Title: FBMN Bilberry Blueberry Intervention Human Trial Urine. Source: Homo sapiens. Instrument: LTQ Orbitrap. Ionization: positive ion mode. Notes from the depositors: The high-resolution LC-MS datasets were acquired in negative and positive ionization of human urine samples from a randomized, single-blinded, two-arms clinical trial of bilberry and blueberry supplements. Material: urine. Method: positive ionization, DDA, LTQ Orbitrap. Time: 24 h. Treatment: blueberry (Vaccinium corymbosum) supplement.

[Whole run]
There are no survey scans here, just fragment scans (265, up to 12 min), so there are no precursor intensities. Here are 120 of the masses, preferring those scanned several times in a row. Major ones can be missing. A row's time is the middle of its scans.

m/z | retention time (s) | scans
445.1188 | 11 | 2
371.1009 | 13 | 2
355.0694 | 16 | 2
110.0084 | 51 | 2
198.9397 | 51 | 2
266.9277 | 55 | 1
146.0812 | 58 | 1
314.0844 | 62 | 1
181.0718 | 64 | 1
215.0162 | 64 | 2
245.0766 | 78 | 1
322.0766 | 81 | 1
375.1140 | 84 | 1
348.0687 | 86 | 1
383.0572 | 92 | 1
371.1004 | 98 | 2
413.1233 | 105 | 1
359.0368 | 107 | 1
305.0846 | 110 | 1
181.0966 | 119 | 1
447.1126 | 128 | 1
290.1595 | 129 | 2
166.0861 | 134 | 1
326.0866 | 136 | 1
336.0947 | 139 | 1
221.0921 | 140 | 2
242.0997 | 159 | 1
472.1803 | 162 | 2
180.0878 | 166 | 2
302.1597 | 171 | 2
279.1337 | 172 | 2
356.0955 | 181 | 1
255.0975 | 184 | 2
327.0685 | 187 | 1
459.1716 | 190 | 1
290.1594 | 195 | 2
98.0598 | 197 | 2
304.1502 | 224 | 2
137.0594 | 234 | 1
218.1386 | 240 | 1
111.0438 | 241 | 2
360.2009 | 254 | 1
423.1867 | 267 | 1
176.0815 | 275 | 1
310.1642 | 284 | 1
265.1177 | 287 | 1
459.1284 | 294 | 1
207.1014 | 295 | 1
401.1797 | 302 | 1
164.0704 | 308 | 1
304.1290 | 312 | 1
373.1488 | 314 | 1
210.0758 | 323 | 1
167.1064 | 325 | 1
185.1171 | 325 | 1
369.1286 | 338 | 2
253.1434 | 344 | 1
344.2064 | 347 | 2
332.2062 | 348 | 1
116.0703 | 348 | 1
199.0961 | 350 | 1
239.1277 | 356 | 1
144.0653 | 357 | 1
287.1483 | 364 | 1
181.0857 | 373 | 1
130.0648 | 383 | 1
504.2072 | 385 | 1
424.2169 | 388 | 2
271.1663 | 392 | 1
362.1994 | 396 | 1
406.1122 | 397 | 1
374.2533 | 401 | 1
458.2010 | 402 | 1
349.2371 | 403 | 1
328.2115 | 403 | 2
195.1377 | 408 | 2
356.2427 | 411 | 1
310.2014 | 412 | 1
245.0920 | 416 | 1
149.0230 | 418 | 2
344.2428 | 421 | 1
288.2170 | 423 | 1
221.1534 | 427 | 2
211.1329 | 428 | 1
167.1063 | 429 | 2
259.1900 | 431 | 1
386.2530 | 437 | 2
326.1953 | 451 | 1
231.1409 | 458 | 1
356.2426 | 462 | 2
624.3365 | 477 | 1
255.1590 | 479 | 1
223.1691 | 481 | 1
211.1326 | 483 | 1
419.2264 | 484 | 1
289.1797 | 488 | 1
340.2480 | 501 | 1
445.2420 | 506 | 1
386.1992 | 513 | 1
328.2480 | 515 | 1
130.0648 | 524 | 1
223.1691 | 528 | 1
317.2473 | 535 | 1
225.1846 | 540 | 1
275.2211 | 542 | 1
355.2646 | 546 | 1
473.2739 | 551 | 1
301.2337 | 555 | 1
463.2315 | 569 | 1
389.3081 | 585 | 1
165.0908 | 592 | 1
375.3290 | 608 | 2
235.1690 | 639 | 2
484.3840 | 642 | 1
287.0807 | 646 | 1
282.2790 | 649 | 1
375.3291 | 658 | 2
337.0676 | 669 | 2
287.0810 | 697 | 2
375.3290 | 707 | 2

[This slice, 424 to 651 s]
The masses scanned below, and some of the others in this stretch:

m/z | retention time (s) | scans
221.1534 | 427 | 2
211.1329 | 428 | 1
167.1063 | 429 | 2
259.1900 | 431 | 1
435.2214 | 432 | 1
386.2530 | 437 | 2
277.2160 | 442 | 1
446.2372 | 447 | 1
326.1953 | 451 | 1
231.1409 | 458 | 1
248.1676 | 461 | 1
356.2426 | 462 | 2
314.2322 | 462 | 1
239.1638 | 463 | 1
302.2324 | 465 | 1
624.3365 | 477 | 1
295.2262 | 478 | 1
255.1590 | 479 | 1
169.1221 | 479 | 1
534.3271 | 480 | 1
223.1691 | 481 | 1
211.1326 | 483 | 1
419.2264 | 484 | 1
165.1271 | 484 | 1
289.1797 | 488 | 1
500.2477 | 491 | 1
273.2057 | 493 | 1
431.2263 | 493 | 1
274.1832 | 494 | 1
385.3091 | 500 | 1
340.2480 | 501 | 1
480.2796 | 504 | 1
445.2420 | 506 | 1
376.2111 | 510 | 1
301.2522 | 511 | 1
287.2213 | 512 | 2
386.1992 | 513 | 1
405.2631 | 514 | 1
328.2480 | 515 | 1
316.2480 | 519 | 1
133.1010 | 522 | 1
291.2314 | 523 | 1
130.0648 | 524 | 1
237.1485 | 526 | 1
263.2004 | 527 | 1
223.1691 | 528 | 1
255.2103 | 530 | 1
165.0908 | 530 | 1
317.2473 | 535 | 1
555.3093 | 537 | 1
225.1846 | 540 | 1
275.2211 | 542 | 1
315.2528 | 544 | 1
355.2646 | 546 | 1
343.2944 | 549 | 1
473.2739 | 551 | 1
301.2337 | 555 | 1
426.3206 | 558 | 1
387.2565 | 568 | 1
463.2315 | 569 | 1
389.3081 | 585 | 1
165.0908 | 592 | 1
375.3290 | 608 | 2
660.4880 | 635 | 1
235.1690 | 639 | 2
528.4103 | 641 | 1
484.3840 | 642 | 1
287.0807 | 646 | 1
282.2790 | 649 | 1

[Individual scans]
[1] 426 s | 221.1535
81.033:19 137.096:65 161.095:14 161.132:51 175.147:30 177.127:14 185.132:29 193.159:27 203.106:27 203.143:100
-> Peaks explained: 203.143 C14H19O+, 193.159 C13H21O+, 185.132 C14H17+, 175.147 C13H19+, 161.132 C12H17+, 137.096 C9H13O+. The ion is C14H21O2+. Estimated probability 1.00.

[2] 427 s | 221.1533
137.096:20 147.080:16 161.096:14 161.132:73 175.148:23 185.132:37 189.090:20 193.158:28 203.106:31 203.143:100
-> Fragment formulas: 203.143 C14H19O+, 185.132 C14H17+, 161.132 C12H17+. The ion is C14H21O2+. Estimated probability 0.99.

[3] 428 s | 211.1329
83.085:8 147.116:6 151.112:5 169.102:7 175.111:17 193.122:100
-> Assigned ions: 193.122 C12H17O2+, 175.111 C12H15O+. Likely formula C12H18O3 ([M+H]+, ion C12H19O3+). Estimated probability 0.96.
Possible structures (probability): Jasmonic acid, CCC=CCC1C(=O)CCC1CC(=O)O as [M+H]+: 35%; CC(C)(O)C=CC1=CC(O)C(C)(O)CC1O as [M+H-H2O]+: 5%; something else: 60%

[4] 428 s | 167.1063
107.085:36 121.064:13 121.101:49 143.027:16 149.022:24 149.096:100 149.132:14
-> Fragments: 149.096 C10H13O+, 121.101 C9H13+, 107.085 C8H11+. Likely formula C10H14O2 ([M+H]+, ion C10H15O2+). Estimated probability 0.98. Likely class: Lactones.

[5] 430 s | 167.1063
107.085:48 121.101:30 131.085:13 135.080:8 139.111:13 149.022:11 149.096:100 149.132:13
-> Peaks explained: 149.096 C10H13O+, 121.101 C9H13+, 107.085 C8H11+. Likely formula C10H14O2 ([M+H]+, ion C10H15O2+). Estimated probability 0.99.

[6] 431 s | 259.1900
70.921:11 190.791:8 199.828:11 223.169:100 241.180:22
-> Assigned product ions: 241.180 C14H25O3+, 223.169 C14H23O2+. Likely formula C14H26O4 ([M+H]+, ion C14H27O4+). Estimated probability 0.72.
Possible structures for C14H26O4 [M+H]+ (probability): CCC(O)(CC)C1(C)CCC(C(=O)O)C(C)(C)O1: 37%; Ochracine B, CC(O)C1(O)CCC(C)(C)C(=CCC(O)CO)C1: 8%; 7-(5-methyl-2,7,8-trioxabicyclo[3.2.1]octan-1-yl)octan-1-ol, CC(CCCCCCO)C12OCCC(C)(CO1)O2: 3%; something else: 52%

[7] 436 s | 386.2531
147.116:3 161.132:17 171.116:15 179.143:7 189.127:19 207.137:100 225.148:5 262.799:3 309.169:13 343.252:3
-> Assigned product ions: 207.137 C13H19O2+, 189.127 C13H17O+, 171.116 C13H15+, 161.132 C12H17+. The ion is C20H36NO6+. Estimated probability 0.99.

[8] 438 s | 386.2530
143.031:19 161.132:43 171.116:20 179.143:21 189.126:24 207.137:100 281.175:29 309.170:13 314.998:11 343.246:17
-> Assigned product ions: 343.246 C19H35O5+, 207.137 C13H19O2+, 189.126 C13H17O+, 179.143 C12H19O+, 171.116 C13H15+, 161.132 C12H17+. The ion is C20H36NO6+. Estimated probability 0.93.

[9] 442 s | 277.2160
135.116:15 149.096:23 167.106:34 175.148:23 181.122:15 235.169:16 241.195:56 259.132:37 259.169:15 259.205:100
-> Neutral losses: H2O to 259.205, 2 H2O to 241.195, C3H6 to 235.169. Peaks explained: 259.205 C18H27O+, 241.195 C18H25+. Likely formula C18H28O2 ([M+H]+, ion C18H29O2+). Estimated probability 0.82. Likely class: Fatty Acyls.

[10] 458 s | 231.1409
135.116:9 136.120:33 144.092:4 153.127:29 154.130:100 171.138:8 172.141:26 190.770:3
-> The ion is C12H23O2S+. This scan alone may not settle the call. Some main peaks are unassigned, so the spectrum may be mixed.

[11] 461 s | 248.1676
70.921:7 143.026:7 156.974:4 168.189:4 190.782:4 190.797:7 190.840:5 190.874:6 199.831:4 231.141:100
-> Neutral losses: NH3 to 231.141. Ion formula probably C12H26NO2S+. Estimated probability 0.74.

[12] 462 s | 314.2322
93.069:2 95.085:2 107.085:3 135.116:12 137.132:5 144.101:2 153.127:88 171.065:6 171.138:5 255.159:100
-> Peaks explained: 255.159 C14H23O4+, 171.065 C8H11O4+, 153.127 C10H17O+, 135.116 C10H15+. The ion is C17H32NO4+. Estimated probability 1.00. Likely class: Fatty Acyls.

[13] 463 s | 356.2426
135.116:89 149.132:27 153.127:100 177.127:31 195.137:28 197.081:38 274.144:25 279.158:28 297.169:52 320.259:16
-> Neutral losses: C3H9N to 297.169. Fragments: 297.169 C16H25O5+, 197.081 C10H13O4+, 153.127 C10H17O+, 135.116 C10H15+. Likely formula C19H33NO5 ([M+H]+, ion C19H34NO5+). Estimated probability 0.80.

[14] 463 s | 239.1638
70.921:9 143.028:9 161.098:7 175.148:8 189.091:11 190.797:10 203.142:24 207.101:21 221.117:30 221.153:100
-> The ion is C14H23O3+. Estimated probability 0.98.

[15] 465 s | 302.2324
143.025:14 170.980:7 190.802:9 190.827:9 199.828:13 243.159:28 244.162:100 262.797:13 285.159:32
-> Neutral losses: C3H9N to 243.159. Ion formula probably C16H32NO4+. Some main peaks are unassigned, so the spectrum may be mixed.

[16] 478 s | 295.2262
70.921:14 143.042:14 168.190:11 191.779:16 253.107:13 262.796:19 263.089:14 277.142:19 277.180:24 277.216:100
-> Neutral losses: H2O to 277.216. Ion formula probably C18H31O3+. Some main peaks are unassigned, so the spectrum may be mixed.

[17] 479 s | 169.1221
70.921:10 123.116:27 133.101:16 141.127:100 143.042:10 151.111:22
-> Peaks explained: 151.111 C10H15O+, 141.127 C9H17O+, 133.101 C10H13+, 123.116 C9H15+. The ion is C10H17O2+. Estimated probability 1.00.

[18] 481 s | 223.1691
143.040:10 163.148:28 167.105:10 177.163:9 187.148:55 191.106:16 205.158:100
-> Fragment formulas: 205.158 C14H21O+, 187.148 C14H19+, 177.163 C13H21+, 167.105 C10H15O2+, 163.148 C12H19+. Likely formula C14H22O2 ([M+H]+, ion C14H23O2+). Estimated probability 0.83.

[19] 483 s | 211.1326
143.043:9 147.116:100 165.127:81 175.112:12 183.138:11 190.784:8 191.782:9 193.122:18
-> Assigned product ions: 193.122 C12H17O2+, 175.112 C12H15O+, 165.127 C11H17O+, 147.116 C11H15+. Likely formula C12H18O3 ([M+H]+, ion C12H19O3+). Estimated probability 0.93.
Possible structures for C12H18O3 [M+H]+ (probability): 3-[(E)-oct-1-enyl]oxolane-2,5-dione, CCCCCCC=CC1CC(=O)OC1=O: 26%; something else: 74%

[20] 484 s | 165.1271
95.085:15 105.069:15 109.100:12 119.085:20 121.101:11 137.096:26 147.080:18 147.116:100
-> The ion is C11H17O+. May be an in-source fragment. Estimated probability 0.95.

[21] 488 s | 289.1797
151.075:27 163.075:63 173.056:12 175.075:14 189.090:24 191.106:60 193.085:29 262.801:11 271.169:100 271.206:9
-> Peaks explained: 271.169 C18H23O2+, 163.075 C10H11O2+. The ion is C18H25O3+. Estimated probability 0.99.

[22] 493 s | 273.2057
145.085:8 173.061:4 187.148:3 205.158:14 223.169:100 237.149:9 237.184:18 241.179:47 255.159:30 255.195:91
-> Assigned product ions: 255.195 C15H27O3+, 241.179 C14H25O3+, 223.169 C14H23O2+. The ion is C15H29O4+. Estimated probability 1.00. Likely class: Fatty Acyls.

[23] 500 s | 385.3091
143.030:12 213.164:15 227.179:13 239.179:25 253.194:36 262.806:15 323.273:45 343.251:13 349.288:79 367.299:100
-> Fragments: 367.299 C26H39O+, 349.288 C26H37+, 323.273 C24H35+, 253.194 C19H25+. Ion formula probably C26H41O2+. Estimated probability 0.84.

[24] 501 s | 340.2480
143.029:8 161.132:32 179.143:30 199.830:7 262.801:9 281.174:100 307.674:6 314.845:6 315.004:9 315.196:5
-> Fragment formulas: 281.174 C16H25O4+, 179.143 C12H19O+, 161.132 C12H17+. The ion is C19H34NO4+. Estimated probability 0.99.

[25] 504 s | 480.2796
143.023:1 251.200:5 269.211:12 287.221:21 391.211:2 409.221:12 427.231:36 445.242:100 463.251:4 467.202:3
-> Assigned ions: 445.242 C22H37O9+, 427.231 C22H35O8+, 287.221 C16H31O4+. Likely formula C22H38O10 ([M+NH4]+, ion C22H42NO10+). Estimated probability 0.96.

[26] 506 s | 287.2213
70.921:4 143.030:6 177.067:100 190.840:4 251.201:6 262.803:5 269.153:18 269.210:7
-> The ion is C16H31O4+. This scan alone may not settle the call. Some main peaks are unassigned, so the spectrum may be mixed.

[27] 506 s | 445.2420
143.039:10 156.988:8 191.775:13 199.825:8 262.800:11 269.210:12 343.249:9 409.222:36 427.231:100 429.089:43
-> Comes out with scan 25, and the two masses fit one molecule, C22H38O10, as [M+NH4]+ there and [M+H-H2O]+ here. Going by this scan only: Neutral losses: H2O to 427.231, 2 H2O to 409.222, C6H8O6 to 269.210. No formula scored well. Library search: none.

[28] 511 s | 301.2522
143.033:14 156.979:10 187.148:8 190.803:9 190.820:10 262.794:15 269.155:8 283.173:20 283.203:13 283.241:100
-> Neutral losses: H2O to 283.241. Fragment formulas: 283.241 C21H31+, 187.148 C14H19+. The ion is C21H33O+. Estimated probability 0.92.
Possible structures (probability): 3alpha-hydroxy-5alpha-pregnan-20-one, CC(=O)C1CCC2C3CCC4CC(O)CCC4(C)C3CCC12C as [M+H-H2O]+: 28%; 5alpha-Pregn-2-en-20-one, CC(=O)C1CCC2C3CCC4CC=CCC4(C)C3CCC12C as [M+H]+: 10%; C=CC1(C)CC=C2C(CCC3C(C)(C(C)=O)CCCC23C)C1 as [M+H]+: 6%; CCC1CCCC2(C)C1=CCC1C3CCC(=O)C3(C)CCC12 as [M+H]+: 5%; something else: 51%

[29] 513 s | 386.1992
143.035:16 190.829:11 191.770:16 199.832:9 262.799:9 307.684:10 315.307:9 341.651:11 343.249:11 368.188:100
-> Neutral losses: H2O to 368.188. Ion formula probably C19H32NO5S+. Another ion of the same compound would help confirm this. Estimated probability 0.55.

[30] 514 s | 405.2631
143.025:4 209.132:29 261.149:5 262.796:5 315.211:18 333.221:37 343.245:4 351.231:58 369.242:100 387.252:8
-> Likely formula C24H36O5 ([M+H]+, ion C24H37O5+). Estimated probability 0.87. Likely class: Steroids and steroid derivatives.
Possible structures for C24H36O5 [M+H]+ (probability): 12alpha-hydroxy-3,7-diketocholanic acid, CC(CCC(=O)O)C1CCC2C3C(=O)CC4CC(=O)CCC4(C)C3CC(O)C12C: 12%; 3alpha,12alpha-Dihydroxy-6-oxo-5beta-chol-7-en-24-oic Acid, CC(CCC(=O)O)C1CCC2C3=CC(=O)C4CC(O)CCC4(C)C3CC(O)C21C: 6%; something else: 82%

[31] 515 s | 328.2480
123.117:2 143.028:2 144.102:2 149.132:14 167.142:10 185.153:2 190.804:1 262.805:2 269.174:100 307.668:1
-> Assigned ions: 269.174 C15H25O4+, 149.132 C11H17+. The ion is C18H34NO4+. Estimated probability 1.00.

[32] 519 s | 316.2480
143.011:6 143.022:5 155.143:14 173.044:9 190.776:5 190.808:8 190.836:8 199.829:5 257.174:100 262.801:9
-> Assigned ions: 257.174 C14H25O4+, 155.143 C10H19O+. The ion is C17H34NO4+. Estimated probability 1.00.

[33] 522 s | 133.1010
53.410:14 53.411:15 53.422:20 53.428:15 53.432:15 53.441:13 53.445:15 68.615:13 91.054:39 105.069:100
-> Neutral losses: C2H4 to 105.069, C3H6 to 91.054. Fragment formulas: 105.069 C8H9+, 91.054 C7H7+. The ion is C10H13+. Some main peaks are unassigned, so the spectrum may be mixed.

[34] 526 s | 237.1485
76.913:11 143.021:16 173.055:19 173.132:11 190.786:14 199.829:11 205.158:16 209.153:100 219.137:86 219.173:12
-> Assigned ions: 219.137 C14H19O2+, 209.153 C13H21O2+, 173.132 C13H17+. The ion is C14H21O3+. Estimated probability 0.99.

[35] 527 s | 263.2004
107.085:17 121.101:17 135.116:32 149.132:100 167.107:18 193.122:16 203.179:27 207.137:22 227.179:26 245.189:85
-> Fragment formulas: 245.189 C17H25O+, 149.132 C11H17+. The ion is C17H27O2+. Estimated probability 1.00.

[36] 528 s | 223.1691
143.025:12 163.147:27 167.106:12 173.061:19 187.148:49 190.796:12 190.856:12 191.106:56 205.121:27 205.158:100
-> Peaks explained: 205.158 C14H21O+, 187.148 C14H19+. The ion is C14H23O2+. Estimated probability 0.98.
Possible structures for C14H22O2 [M+H]+ (probability): CC1(O)CCC2CCC(=O)C3C(C21)C3(C)C: 14%; 1-[2-(1-hydroxycyclohexyl)ethynyl]cyclohexan-1-ol, OC1(C#CC2(O)CCCCC2)CCCCC1: 4%; CC1(O)CCC2C(=O)CCC3C(C21)C3(C)C: 3%; something else: 79%

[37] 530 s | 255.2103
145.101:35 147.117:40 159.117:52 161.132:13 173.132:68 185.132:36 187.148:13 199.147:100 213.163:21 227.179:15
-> Assigned product ions: 199.147 C15H19+, 173.132 C13H17+, 159.117 C12H15+, 147.117 C11H15+. The ion is C19H27+. Estimated probability 1.00. Likely class: Steroids and steroid derivatives.

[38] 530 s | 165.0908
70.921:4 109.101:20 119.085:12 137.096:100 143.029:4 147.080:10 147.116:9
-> Assigned product ions: 147.080 C10H11O+, 137.096 C9H13O+, 119.085 C9H11+, 109.101 C8H13+. The ion is C10H13O2+. Estimated probability 1.00.

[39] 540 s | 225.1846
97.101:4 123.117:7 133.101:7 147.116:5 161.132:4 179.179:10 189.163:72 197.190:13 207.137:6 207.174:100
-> Peaks explained: 207.174 C14H23O+, 197.190 C13H25O+, 189.163 C14H21+. Ion formula probably C14H25O2+. Estimated probability 0.89.

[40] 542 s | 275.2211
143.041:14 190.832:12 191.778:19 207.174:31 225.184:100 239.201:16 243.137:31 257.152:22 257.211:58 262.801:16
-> Neutral losses: H2O to 257.211. Fragment formulas: 257.211 C15H29O3+, 225.184 C14H25O2+. Likely formula C15H30O4 ([M+H]+, ion C15H31O4+). Estimated probability 0.86.

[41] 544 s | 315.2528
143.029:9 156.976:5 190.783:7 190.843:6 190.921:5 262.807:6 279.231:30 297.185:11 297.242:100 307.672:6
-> Neutral losses: H2O to 297.242, 2 H2O to 279.231. Assigned ions: 297.242 C18H33O3+, 279.231 C18H31O2+. Likely formula C18H34O4 ([M+H]+, ion C18H35O4+). Estimated probability 0.98.

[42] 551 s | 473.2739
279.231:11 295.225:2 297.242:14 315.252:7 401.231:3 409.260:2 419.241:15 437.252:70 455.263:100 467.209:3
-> Assigned ions: 455.263 C24H39O8+, 437.252 C24H37O7+. Ion formula probably C24H41O9+. Estimated probability 0.65.

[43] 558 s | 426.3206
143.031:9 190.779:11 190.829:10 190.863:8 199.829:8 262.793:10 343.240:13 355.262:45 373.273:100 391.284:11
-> Peaks explained: 391.284 C24H39O4+, 373.273 C24H37O3+, 355.262 C24H35O2+. Likely formula C24H40O5 ([M+NH4]+, ion C24H44NO5+). Estimated probability 0.88. Likely class: Steroids and steroid derivatives.
Possible structures for C24H40O5 [M+NH4]+ (probability): Muricholic acid, CC(CCC(=O)O)C1CCC2C3C(O)C(O)C4CC(O)CCC4(C)C3CCC12C: 29%; cholic acid, CC(CCC(=O)O)C1CCC2C3C(O)CC4CC(O)CCC4(C)C3CC(O)C12C: 8%; 1,3,12-Trihydroxycholan-24-oic acid, CC(CCC(=O)O)C1CCC2C3CCC4CC(O)CC(O)C4(C)C3CC(O)C12C: 6%; 3a,4b,7a-trihydroxy-5b-cholanoic acid, CC(CCC(=O)O)C1CCC2C3C(O)CC4C(O)C(O)CCC4(C)C3CCC12C: 3%; something else: 54%

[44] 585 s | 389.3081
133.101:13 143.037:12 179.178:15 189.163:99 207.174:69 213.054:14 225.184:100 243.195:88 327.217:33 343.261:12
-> Formula candidates: C22H45O3S+ 0.38. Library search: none.

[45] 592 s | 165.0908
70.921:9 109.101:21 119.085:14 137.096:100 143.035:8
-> Peaks explained: 137.096 C9H13O+, 109.101 C8H13+. The ion is C10H13O2+. Estimated probability 1.00.
Possible structures for C10H12O2 [M+H]+ (probability): Duroquinone, CC1=C(C)C(=O)C(C)=C(C)C1=O: 7%; Thymoquinone, CC1=CC(=O)C(C(C)C)=CC1=O: 4%; something else: 89%

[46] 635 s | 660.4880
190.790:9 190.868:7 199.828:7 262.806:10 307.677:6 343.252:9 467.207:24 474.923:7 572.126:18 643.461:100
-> Neutral losses: NH3 to 643.461. Formula candidates: C45H62N3O+ 0.25. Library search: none.

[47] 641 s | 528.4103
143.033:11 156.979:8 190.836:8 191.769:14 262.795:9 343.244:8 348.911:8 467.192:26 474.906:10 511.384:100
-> Neutral losses: NH3 to 511.384. Ion formula probably C26H58NO9+. This spectrum alone may not be enough to confirm it. Estimated probability 0.61.
Possible structures for C26H54O9 [M+NH4]+ (probability): CCCCCCCCCCOCCOCCOCCOCCOCCOCCOCCOCCO: 35%; something else: 65%

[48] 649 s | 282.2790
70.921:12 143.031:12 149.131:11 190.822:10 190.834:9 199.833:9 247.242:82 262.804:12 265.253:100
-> Peaks explained: 265.253 C18H33O+, 247.242 C18H31+. The ion is C18H36NO+. Estimated probability 1.00.

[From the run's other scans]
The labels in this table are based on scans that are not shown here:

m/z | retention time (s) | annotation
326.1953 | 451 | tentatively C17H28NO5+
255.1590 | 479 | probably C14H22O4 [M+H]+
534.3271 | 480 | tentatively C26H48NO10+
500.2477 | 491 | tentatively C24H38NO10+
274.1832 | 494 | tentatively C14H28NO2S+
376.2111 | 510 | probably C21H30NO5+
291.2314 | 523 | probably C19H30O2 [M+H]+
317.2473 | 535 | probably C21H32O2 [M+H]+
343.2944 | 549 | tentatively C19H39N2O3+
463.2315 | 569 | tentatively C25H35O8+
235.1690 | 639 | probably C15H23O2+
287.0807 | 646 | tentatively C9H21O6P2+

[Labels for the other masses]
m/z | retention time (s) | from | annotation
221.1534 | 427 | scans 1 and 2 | C14H21O2+
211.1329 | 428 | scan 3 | probably C12H18O3 [M+H]+
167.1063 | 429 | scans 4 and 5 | probably C10H14O2 [M+H]+
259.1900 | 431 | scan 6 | probably C14H26O4 [M+H]+
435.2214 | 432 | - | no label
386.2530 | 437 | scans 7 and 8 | C20H36NO6+
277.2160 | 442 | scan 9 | probably C18H28O2 [M+H]+
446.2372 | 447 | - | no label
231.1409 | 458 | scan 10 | probably C12H23O2S+ (the spectrum may be mixed)
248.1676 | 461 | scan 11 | tentatively C12H26NO2S+
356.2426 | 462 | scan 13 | probably C19H33NO5 [M+H]+
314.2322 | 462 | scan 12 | C17H32NO4+
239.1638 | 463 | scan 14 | C14H23O3+
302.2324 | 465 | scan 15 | tentatively C16H32NO4+ (the spectrum may be mixed)
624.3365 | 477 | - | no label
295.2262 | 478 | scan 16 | tentatively C18H31O3+ (the spectrum may be mixed)
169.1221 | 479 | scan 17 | C10H17O2+
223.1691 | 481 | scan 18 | probably C14H22O2 [M+H]+
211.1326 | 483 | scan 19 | probably C12H18O3 [M+H]+
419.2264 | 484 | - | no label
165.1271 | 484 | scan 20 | probably C11H17O+
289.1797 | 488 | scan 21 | C18H25O3+
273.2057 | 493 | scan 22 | C15H29O4+
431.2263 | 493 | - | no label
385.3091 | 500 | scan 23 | tentatively C26H41O2+
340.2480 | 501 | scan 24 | C19H34NO4+
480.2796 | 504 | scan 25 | probably C22H38O10 [M+NH4]+
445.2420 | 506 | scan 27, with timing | probably [M+H-H2O]+ of the molecule that gives 480.2796 (C22H38O10)
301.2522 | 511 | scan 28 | C21H33O+
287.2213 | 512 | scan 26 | probably C16H31O4+ (the spectrum may be mixed)
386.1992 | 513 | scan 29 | tentatively C19H32NO5S+
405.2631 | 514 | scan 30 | probably C24H36O5 [M+H]+
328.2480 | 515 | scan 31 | C18H34NO4+
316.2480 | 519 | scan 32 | C17H34NO4+
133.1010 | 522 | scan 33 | probably C10H13+ (the spectrum may be mixed)
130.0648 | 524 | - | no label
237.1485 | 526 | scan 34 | C14H21O3+
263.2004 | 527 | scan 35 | C17H27O2+
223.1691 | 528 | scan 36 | C14H23O2+
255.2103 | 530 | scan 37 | C19H27+
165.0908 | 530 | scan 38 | C10H13O2+
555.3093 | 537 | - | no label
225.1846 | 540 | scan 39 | tentatively C14H25O2+
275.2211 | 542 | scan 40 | probably C15H30O4 [M+H]+
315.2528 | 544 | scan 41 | probably C18H34O4 [M+H]+
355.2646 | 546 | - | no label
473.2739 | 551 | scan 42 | tentatively C24H41O9+
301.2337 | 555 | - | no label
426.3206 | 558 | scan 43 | probably C24H40O5 [M+NH4]+
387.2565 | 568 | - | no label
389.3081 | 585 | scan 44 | no label
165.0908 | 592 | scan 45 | C10H13O2+
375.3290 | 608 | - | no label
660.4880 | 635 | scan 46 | no label
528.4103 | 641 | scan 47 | tentatively C26H58NO9+
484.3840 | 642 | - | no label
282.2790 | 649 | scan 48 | C18H36NO+

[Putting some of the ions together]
- At 504 s, 2 masses probably come from one molecule, C22H38O10: 480.2796 [M+NH4]+ and 445.2420 [M+H-H2O]+.